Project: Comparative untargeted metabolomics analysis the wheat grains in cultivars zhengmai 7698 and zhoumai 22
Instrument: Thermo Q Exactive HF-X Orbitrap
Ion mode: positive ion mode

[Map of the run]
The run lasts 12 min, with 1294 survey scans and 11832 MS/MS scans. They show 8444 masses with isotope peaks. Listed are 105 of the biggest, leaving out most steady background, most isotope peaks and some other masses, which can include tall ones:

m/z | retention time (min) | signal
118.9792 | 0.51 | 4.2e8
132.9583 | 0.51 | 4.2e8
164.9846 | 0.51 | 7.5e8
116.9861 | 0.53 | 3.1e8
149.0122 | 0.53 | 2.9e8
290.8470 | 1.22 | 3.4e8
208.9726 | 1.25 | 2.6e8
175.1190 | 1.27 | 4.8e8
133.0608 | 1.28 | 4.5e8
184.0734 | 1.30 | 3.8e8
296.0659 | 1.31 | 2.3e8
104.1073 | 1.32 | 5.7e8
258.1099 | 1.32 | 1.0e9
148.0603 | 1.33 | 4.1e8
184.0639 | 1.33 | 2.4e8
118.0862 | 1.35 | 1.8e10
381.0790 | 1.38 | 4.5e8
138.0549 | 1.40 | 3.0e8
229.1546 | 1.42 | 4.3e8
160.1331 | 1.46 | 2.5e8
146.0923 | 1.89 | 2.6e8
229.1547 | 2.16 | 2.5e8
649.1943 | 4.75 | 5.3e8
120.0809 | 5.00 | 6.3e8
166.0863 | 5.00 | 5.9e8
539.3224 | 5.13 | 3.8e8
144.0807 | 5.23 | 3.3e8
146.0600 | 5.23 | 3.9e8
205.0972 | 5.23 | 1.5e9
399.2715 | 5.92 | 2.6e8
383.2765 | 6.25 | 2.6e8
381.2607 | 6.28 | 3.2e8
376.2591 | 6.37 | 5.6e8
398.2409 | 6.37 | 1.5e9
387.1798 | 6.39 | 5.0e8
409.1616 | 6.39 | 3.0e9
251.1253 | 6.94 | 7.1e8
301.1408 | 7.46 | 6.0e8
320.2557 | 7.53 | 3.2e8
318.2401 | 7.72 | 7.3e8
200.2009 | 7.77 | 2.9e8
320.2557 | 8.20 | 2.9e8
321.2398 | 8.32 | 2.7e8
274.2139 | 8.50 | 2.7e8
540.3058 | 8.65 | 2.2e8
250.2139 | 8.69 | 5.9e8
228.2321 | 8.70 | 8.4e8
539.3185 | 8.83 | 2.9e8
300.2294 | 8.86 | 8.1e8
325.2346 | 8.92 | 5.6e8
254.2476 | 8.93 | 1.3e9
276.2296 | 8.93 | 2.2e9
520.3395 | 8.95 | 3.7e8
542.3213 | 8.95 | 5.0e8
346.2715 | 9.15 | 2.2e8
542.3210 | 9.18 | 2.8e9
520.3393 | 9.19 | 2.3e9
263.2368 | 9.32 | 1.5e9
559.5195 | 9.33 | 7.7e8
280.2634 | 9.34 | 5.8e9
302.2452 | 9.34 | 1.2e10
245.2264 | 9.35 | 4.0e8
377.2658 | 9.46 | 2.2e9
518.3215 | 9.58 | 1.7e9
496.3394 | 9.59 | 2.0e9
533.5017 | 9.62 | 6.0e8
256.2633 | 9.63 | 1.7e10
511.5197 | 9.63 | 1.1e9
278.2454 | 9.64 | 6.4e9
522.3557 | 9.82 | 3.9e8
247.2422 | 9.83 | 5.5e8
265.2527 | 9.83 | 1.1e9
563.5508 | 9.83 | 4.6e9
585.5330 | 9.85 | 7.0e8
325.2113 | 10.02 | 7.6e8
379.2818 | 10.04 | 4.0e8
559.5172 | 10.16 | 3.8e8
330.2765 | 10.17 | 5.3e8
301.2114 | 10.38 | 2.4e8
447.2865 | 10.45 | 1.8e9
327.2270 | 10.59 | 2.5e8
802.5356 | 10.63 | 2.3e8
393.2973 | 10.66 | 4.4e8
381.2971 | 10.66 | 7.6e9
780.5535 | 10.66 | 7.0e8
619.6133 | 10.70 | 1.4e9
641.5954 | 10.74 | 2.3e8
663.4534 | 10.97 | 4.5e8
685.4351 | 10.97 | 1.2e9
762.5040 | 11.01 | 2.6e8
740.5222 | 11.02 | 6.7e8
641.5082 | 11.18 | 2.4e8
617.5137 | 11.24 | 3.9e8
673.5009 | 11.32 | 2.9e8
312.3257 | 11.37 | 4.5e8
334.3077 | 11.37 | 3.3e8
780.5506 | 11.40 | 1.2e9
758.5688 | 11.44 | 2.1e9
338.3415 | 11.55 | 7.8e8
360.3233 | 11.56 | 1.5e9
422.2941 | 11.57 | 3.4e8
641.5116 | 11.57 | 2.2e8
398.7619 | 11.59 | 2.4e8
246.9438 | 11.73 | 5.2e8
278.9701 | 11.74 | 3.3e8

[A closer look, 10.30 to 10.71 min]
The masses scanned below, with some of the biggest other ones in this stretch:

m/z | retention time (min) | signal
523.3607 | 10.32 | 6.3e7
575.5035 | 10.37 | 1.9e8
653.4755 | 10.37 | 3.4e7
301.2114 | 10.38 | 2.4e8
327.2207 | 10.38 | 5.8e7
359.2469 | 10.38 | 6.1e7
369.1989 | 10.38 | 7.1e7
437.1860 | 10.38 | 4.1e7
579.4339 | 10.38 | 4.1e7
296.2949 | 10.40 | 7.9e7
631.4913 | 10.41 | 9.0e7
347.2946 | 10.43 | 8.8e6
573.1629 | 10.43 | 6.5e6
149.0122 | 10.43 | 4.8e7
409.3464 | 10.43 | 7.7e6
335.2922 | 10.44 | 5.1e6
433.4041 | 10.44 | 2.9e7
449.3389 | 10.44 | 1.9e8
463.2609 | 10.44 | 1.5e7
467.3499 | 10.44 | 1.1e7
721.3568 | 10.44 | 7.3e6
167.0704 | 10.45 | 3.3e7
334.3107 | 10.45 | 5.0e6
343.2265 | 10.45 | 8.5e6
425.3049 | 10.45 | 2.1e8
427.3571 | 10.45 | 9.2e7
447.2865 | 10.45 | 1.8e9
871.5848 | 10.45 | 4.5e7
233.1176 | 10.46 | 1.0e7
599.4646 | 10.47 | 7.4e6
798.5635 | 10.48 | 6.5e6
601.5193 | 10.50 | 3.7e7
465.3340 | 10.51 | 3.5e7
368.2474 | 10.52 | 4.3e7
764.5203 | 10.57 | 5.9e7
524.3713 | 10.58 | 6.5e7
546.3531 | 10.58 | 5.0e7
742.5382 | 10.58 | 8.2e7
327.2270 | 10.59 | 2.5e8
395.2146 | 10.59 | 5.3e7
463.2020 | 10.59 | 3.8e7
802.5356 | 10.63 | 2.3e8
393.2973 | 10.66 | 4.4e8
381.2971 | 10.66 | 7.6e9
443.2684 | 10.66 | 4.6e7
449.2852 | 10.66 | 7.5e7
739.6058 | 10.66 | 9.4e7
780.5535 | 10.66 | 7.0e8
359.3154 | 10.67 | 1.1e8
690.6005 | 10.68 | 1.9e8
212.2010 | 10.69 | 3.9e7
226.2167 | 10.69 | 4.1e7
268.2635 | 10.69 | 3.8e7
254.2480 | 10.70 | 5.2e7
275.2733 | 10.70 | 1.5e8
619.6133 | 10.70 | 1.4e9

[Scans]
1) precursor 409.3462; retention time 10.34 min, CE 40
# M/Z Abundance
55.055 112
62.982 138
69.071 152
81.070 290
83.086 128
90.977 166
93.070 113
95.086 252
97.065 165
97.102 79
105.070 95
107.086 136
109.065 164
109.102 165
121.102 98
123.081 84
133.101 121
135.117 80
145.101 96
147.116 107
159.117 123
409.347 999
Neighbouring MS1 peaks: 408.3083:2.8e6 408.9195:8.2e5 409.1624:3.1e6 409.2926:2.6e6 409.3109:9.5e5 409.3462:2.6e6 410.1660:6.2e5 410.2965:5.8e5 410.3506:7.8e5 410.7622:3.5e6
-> The ion is C29H45O+. Estimated probability 1.00. Likely class: Steroids and steroid derivatives.
Annotated peaks: 55.055 C4H7+; 69.071 C5H9+; 81.070 C6H9+; 83.086 C6H11+; 93.070 C7H9+; 95.086 C7H11+; 97.065 C6H9O+; 97.102 C7H13+; 105.070 C8H9+; 107.086 C8H11+; 109.065 C7H9O+; 109.102 C8H13+; 121.102 C9H13+; 123.081 C8H11O+; 133.101 C10H13+; 135.117 C10H15+; 145.101 C11H13+; 147.116 C11H15+; 159.117 C12H15+; 409.347 C29H45O+ (precursor)

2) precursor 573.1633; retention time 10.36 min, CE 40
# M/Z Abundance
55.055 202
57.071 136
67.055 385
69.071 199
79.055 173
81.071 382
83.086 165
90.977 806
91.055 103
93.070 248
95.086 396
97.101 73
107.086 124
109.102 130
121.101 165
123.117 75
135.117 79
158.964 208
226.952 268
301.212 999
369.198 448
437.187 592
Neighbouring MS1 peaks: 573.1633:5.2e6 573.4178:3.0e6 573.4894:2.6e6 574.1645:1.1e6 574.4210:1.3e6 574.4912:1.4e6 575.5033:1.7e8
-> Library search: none. No formula scored well. Fragments with one fitting formula: 135.117 C10H15+, 123.117 C9H15+, 121.101 C9H13+, 109.102 C8H13+, 107.086 C8H11+, 97.101 C7H13+, 95.086 C7H11+, 93.070 C7H9+, 91.055 C7H7+, 83.086 C6H11+, 81.071 C6H9+, 79.055 C6H7+, 69.071 C5H9+, 67.055 C5H7+, 55.055 C4H7+. The spectrum may be mixed.

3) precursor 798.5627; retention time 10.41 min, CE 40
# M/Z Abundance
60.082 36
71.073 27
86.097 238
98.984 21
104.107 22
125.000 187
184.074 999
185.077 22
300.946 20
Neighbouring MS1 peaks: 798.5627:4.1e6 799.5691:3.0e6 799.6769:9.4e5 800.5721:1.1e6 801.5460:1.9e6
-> [M+H]+ of PC 36:4;O, C44H80NO9P. Estimated probability 0.96.
Annotated peaks: 86.097 C5H12N+; 125.000 C2H6O4P+; 184.074 C5H15NO4P+

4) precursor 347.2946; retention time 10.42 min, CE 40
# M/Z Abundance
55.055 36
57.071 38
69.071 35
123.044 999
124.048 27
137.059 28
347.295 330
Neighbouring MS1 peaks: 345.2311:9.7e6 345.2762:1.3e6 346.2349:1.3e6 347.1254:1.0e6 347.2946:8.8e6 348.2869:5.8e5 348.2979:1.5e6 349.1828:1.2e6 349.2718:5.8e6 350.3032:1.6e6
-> The ion is C23H39O2+. Estimated probability 0.99.
Annotated peaks: 123.044 C7H7O2+; 347.295 C23H39O2+ (precursor)

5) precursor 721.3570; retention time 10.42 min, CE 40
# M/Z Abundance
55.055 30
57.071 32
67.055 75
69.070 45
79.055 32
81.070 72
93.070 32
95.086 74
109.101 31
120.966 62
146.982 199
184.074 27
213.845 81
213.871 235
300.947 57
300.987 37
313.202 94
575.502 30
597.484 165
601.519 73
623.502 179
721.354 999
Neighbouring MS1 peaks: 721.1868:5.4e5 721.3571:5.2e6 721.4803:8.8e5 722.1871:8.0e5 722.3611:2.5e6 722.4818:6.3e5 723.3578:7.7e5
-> Likely formula C39H54O11 ([M+Na]+, ion C39H54NaO11+).

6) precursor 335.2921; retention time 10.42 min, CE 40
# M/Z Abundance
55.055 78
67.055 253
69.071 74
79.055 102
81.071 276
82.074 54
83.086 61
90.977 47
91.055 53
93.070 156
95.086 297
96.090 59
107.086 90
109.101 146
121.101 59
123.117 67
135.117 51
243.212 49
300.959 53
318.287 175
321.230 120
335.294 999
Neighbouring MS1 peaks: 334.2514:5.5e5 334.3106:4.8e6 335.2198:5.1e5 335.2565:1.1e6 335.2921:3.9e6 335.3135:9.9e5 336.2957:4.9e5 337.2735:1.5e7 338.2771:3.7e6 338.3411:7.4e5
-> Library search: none. No formula scored well. Fragments with one fitting formula: 135.117 C10H15+, 123.117 C9H15+, 121.101 C9H13+, 109.101 C8H13+, 107.086 C8H11+, 95.086 C7H11+, 93.070 C7H9+, 91.055 C7H7+, 83.086 C6H11+, 81.071 C6H9+, 79.055 C6H7+, 69.071 C5H9+, 67.055 C5H7+, 55.055 C4H7+. Possible markers: 91.055 (benzyl or tropylium).

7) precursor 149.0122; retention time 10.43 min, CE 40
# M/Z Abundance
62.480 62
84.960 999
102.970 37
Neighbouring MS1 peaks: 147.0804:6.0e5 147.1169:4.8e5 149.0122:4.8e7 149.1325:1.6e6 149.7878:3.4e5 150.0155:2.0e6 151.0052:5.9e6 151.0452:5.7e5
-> Reads as calcium adduct ion (CaC3H9O4+). Estimated probability 0.96.

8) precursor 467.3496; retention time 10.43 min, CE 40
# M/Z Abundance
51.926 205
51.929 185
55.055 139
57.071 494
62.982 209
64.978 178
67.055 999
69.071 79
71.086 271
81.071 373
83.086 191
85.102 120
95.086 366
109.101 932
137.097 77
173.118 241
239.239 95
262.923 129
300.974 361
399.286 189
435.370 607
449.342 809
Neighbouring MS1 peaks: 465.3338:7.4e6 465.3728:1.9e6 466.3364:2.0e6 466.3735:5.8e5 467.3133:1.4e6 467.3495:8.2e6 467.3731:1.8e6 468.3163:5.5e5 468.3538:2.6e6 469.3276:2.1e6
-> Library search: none. Ranked ion formulas (unconfirmed): C24H52O6P+ 0.67; C29H48NaO3+ 0.09. Top candidate: [M+H]+ of C24H51O6P. If C24H52O6P+: assigned ions: 449.342 C24H50O5P+, 239.239 C16H31O+, 173.118 C9H17O3+, 137.097 C9H13O+, 109.101 C8H13+, 95.086 C7H11+, 85.102 C6H13+, 83.086 C6H11+, 81.071 C6H9+, 71.086 C5H11+, 69.071 C5H9+, 67.055 C5H7+, 57.071 C4H9+, 55.055 C4H7+.

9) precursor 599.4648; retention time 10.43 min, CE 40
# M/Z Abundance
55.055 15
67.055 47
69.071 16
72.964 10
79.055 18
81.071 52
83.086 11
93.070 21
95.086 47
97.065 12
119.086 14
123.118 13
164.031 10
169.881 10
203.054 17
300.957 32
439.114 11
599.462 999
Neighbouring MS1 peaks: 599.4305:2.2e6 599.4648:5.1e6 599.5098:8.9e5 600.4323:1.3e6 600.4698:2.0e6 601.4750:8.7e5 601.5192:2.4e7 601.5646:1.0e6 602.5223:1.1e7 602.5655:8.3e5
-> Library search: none. Ranked ion formulas (unconfirmed): C38H63O5+ 0.21. Fragments with one fitting formula: 123.118 C9H15+, 119.086 C9H11+, 97.065 C6H9O+, 95.086 C7H11+, 93.070 C7H9+, 83.086 C6H11+, 81.071 C6H9+, 79.055 C6H7+, 69.071 C5H9+, 67.055 C5H7+, 55.055 C4H7+.

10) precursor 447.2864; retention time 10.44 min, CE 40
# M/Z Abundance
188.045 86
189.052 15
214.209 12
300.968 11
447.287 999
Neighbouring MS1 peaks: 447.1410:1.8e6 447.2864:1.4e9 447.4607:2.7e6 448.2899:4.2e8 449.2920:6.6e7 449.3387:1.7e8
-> Likely formula C28H40O3 ([M+Na]+, ion C28H40NaO3+). Estimated probability 0.86. Likely class: Prenol lipids. Another ion of the same compound would help confirm this.
Annotated peaks: 188.045 C9H9NaO3+•; 447.287 C28H40NaO3+ (precursor)

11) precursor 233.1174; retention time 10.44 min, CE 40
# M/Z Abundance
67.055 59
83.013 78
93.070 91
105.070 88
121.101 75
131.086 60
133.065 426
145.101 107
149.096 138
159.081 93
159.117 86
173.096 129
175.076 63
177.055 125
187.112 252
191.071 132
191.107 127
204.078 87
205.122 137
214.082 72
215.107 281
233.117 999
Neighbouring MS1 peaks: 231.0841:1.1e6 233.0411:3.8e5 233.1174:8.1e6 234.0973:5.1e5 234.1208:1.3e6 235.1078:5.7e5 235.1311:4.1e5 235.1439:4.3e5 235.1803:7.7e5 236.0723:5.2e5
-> The ion is C14H17O3+. Estimated probability 1.00.
Annotated peaks: 67.055 C5H7+ (loss of C9H10O3); 83.013 C4H3O2+ (loss of C10H14O); 93.070 C7H9+ (loss of C7H8O3); 105.070 C8H9+ (loss of C6H8O3); 121.101 C9H13+ (loss of C5H4O3); 131.086 C10H11+ (loss of C4H6O3); 133.065 C9H9O+ (loss of C5H8O2); 145.101 C11H13+ (loss of C3H4O3); 149.096 C10H13O+ (loss of C4H4O2); 159.081 C11H11O+ (loss of C3H6O2); 159.117 C12H15+ (loss of C2H2O3); 173.096 C12H13O+ (loss of C2H4O2); 175.076 C11H11O2+ (loss of C3H6O); 177.055 C10H9O3+ (loss of C4H8); 187.112 C13H15O+ (loss of CH2O2); 191.071 C11H11O3+ (loss of C3H6); 191.107 C12H15O2+ (loss of C2H2O); 204.078 C12H12O3+•; 205.122 C13H17O2+ (loss of CO); 215.107 C14H15O2+ (loss of H2O); 233.117 C14H17O3+ (precursor)

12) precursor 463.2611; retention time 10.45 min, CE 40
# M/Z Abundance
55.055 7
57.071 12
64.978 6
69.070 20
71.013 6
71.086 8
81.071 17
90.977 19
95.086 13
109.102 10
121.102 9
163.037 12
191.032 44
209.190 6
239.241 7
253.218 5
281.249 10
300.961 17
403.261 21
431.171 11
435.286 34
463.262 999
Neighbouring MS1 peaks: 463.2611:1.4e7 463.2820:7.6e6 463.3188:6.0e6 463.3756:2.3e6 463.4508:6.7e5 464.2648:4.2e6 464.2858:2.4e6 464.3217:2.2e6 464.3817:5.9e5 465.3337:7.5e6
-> Comes out with scan 10, and the two masses fit one molecule, C28H40O3, as [M+Na]+ there and [M+K]+ here. That would make the ion C28H40KO3+.

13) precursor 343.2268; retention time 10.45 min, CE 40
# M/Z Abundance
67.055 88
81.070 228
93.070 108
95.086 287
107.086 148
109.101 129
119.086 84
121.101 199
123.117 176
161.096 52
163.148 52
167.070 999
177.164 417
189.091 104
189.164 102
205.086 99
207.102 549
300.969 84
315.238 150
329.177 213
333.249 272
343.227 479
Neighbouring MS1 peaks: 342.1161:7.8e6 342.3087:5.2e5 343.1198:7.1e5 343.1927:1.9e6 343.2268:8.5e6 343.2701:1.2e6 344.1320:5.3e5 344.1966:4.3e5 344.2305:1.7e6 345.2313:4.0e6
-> The ion is C22H31O3+. Estimated probability 0.99.
Annotated peaks: 67.055 C5H7+; 81.070 C6H9+; 93.070 C7H9+; 95.086 C7H11+; 107.086 C8H11+; 109.101 C8H13+; 119.086 C9H11+; 121.101 C9H13+; 123.117 C9H15+; 161.096 C11H13O+ (loss of C11H18O2); 163.148 C12H19+ (loss of C10H12O3); 167.070 C9H11O3+ (loss of C13H20); 177.164 C13H21+ (loss of C9H10O3); 189.091 C12H13O2+ (loss of C10H18O); 189.164 C14H21+ (loss of C8H10O3); 205.086 C12H13O3+ (loss of C10H18); 207.102 C12H15O3+ (loss of C10H16); 343.227 C22H31O3+ (precursor)

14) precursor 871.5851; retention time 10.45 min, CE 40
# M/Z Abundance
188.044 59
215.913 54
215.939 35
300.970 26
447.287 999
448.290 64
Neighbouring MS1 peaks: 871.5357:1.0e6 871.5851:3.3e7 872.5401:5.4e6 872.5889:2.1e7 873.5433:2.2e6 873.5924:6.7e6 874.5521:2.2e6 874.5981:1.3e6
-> Comes out with scan 10, and the two masses fit one molecule, C28H40O3, as [M+Na]+ there and [2M+Na]+ here. The ion is then C56H80NaO6+.
Annotated peaks: 447.287 C28H40NaO3+

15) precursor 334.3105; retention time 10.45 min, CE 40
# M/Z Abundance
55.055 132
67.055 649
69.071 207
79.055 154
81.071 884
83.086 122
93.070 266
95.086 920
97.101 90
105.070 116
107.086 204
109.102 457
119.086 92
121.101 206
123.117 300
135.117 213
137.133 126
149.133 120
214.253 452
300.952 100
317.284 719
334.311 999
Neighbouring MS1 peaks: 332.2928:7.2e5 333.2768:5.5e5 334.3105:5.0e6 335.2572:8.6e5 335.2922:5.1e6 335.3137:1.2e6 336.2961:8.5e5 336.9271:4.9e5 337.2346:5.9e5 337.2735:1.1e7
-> The ion is C22H40NO+. Estimated probability 1.00. Likely class: Fatty Acyls.
Annotated peaks: 55.055 C4H7+; 67.055 C5H7+; 69.071 C5H9+; 79.055 C6H7+; 81.071 C6H9+; 83.086 C6H11+; 93.070 C7H9+; 95.086 C7H11+; 97.101 C7H13+; 105.070 C8H9+; 107.086 C8H11+; 109.102 C8H13+; 119.086 C9H11+; 121.101 C9H13+; 123.117 C9H15+; 135.117 C10H15+ (loss of C12H25NO); 137.133 C10H17+ (loss of C12H23NO); 149.133 C11H17+ (loss of C11H23NO); 214.253 C14H32N+ (loss of C8H8O); 317.284 C22H37O+ (loss of NH3); 334.311 C22H40NO+ (precursor)

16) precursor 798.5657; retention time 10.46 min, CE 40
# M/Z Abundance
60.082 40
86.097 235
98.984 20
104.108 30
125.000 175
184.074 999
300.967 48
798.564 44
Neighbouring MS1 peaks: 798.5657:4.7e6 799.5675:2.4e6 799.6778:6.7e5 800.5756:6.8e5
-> [M+H]+ of PC 36:4;O, C44H80NO9P. Estimated probability 0.96.
Annotated peaks: 60.082 C3H10N+; 86.097 C5H12N+; 125.000 C2H6O4P+; 184.074 C5H15NO4P+; 798.564 C44H81NO9P+ (precursor)

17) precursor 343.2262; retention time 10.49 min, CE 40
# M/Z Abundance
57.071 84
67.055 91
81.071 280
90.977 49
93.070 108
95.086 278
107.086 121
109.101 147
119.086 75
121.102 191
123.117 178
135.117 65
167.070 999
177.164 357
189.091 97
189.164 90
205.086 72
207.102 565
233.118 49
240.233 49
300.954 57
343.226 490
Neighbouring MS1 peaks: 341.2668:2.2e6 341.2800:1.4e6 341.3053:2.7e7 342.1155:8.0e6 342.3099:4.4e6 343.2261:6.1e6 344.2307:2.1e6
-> The ion is C22H31O3+. Estimated probability 0.99.
Annotated peaks: 57.071 C4H9+; 67.055 C5H7+; 81.071 C6H9+; 93.070 C7H9+; 95.086 C7H11+; 107.086 C8H11+; 109.101 C8H13+; 119.086 C9H11+; 121.102 C9H13+; 123.117 C9H15+; 135.117 C10H15+; 167.070 C9H11O3+ (loss of C13H20); 177.164 C13H21+ (loss of C9H10O3); 189.091 C12H13O2+ (loss of C10H18O); 189.164 C14H21+ (loss of C8H10O3); 205.086 C12H13O3+ (loss of C10H18); 207.102 C12H15O3+ (loss of C10H16); 233.118 C14H17O3+ (loss of C8H14); 343.226 C22H31O3+ (precursor)

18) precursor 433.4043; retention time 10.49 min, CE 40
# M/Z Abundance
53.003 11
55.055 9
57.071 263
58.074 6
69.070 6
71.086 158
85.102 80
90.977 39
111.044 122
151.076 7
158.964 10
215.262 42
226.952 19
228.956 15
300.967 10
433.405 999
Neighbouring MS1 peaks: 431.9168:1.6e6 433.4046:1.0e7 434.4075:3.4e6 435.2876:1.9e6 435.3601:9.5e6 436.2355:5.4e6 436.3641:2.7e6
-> The ion is C29H53O2+. Estimated probability 0.94.
Annotated peaks: 53.003 C3HO+; 57.071 C4H9+; 71.086 C5H11+; 85.102 C6H13+; 111.044 C6H7O2+; 433.405 C29H53O2+ (precursor)

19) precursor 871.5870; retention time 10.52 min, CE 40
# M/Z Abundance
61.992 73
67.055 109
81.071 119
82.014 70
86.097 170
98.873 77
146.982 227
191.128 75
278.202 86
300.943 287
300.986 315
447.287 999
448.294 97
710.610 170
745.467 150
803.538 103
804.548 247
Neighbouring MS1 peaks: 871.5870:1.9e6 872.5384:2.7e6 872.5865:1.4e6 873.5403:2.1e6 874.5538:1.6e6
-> Comes out with scan 10, and the two masses fit one molecule, C28H40O3, as [M+Na]+ there and [2M+Na]+ here. From this scan alone: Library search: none. No formula scored well. Fragments with one fitting formula: 86.097 C5H12N+, 81.071 C6H9+, 67.055 C5H7+. Possible markers: 86.097 (leucine or isoleucine immonium).

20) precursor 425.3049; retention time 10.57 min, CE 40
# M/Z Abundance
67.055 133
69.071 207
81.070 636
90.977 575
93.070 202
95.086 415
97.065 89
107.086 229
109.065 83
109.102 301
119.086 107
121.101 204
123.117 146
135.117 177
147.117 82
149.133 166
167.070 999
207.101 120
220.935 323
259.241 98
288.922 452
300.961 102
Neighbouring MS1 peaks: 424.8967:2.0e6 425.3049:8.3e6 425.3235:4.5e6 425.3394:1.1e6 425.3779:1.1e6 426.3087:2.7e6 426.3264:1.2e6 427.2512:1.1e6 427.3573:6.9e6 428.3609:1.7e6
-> Comes out with scan 10, and together they fit one molecule, C28H40O3, as [M+Na]+ there and [M+H]+ here. The ion is then C28H41O3+.
Annotated peaks: 67.055 C5H7+; 69.071 C5H9+; 81.070 C6H9+; 93.070 C7H9+; 95.086 C7H11+; 97.065 C6H9O+; 107.086 C8H11+; 109.065 C7H9O+; 109.102 C8H13+; 119.086 C9H11+; 121.101 C9H13+; 123.117 C9H15+; 135.117 C10H15+; 147.117 C11H15+; 149.133 C11H17+; 167.070 C9H11O3+; 207.101 C12H15O3+
Chance of each structure for C28H40O3 [M+H]+: COC1=CC(=O)C(C)=C(CC=C(C)CCC=C(C)CCC=C(C)CCC=C(C)C)C1=O 0.45; COC1=CC(=O)C(CC=C(C)CCC=C(C)CCC=C(C)CCC=C(C)C)=C(C)C1=O (in silico) 0.03; something else 0.52

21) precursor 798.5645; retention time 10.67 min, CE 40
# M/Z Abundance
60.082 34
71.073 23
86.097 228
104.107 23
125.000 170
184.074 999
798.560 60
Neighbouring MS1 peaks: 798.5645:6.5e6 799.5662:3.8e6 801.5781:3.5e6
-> [M+H]+ of PC 36:4;O, C44H80NO9P. Estimated probability 0.96.
Annotated peaks: 86.097 C5H12N+; 125.000 C2H6O4P+; 184.074 C5H15NO4P+; 798.560 C44H81NO9P+ (precursor)

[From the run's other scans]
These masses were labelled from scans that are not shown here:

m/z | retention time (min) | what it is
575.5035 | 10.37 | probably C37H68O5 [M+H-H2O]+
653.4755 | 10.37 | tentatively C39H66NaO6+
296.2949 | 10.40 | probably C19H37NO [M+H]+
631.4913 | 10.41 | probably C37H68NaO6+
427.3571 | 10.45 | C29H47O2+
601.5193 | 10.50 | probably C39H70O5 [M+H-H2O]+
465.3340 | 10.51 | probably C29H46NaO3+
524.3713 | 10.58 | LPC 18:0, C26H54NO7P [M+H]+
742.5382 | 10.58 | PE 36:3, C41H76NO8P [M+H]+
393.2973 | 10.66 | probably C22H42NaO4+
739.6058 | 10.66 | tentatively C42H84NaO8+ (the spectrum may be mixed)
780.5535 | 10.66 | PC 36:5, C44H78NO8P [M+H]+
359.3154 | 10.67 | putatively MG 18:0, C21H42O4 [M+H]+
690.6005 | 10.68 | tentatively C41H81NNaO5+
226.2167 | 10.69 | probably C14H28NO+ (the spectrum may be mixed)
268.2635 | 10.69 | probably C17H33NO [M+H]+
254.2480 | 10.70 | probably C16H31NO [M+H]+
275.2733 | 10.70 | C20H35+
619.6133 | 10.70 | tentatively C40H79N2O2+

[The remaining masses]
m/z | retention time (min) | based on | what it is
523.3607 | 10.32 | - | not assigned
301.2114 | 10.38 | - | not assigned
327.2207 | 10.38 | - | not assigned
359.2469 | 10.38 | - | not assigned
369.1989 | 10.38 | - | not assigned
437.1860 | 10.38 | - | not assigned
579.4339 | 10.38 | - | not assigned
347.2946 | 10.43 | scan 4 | C23H39O2+
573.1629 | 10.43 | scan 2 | not assigned
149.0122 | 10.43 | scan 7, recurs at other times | probably a calcium adduct ion (perhaps background, or a peak's tail)
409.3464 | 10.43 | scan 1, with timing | probably [M+H-H2O]+ of the molecule that gives 427.3571 (C29H46O2)
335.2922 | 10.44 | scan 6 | not assigned
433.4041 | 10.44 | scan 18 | C29H53O2+
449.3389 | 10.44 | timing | probably [M+Na]+ of the molecule that gives 427.3571 (C29H46O2)
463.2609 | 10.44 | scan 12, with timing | probably [M+K]+ of the molecule that gives 447.2865 (C28H40O3)
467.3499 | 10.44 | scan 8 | not assigned
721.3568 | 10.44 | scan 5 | probably C39H54O11 [M+Na]+
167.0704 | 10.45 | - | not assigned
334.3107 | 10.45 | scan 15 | C22H40NO+
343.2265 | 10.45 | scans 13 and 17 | C22H31O3+
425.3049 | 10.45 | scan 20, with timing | probably [M+H]+ of the molecule that gives 447.2865 (C28H40O3)
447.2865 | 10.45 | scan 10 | probably C28H40O3 [M+Na]+
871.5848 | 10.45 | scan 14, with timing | probably [2M+Na]+ of the molecule that gives 447.2865 (C28H40O3)
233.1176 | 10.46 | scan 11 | C14H17O3+
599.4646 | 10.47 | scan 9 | not assigned
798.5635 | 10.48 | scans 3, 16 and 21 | PC 36:4;O, C44H80NO9P [M+H]+
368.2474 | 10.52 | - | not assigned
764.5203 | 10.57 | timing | probably [M+Na]+ of the molecule that gives 742.5382 (PE 36:3)
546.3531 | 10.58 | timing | probably [M+Na]+ of the molecule that gives 524.3713 (LPC 18:0)
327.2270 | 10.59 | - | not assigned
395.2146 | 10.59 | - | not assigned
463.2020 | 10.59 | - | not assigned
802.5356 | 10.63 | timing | probably [M+Na]+ of the molecule that gives 780.5535 (PC 36:5)
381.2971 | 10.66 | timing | probably [M+Na]+ of the molecule that gives 359.3154 (putatively MG 18:0)
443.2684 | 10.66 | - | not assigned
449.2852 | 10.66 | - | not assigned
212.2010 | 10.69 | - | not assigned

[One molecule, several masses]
- At 10.45 min, 4 masses probably come from one molecule, C28H40O3: 447.2865 [M+Na]+, 425.3049 [M+H]+, 463.2609 [M+K]+ and 871.5848 [2M+Na]+.
- At 10.45 min, 3 masses probably come from one molecule, C29H46O2: 427.3571 [M+H]+, 449.3389 [M+Na]+ and 409.3464 [M+H-H2O]+.
- At 10.58 min, 2 masses probably come from one molecule, PE 36:3 (C41H76NO8P): 742.5382 [M+H]+ and 764.5203 [M+Na]+.
- At 10.58 min, 2 masses probably come from one molecule, LPC 18:0 (C26H54NO7P): 524.3713 [M+H]+ and 546.3531 [M+Na]+.
- At 10.66 min, 2 masses probably come from one molecule, PC 36:5 (C44H78NO8P): 780.5535 [M+H]+ and 802.5356 [M+Na]+.
- At 10.67 min, 2 masses probably come from one molecule, putatively MG 18:0 (C21H42O4): 359.3154 [M+H]+ and 381.2971 [M+Na]+.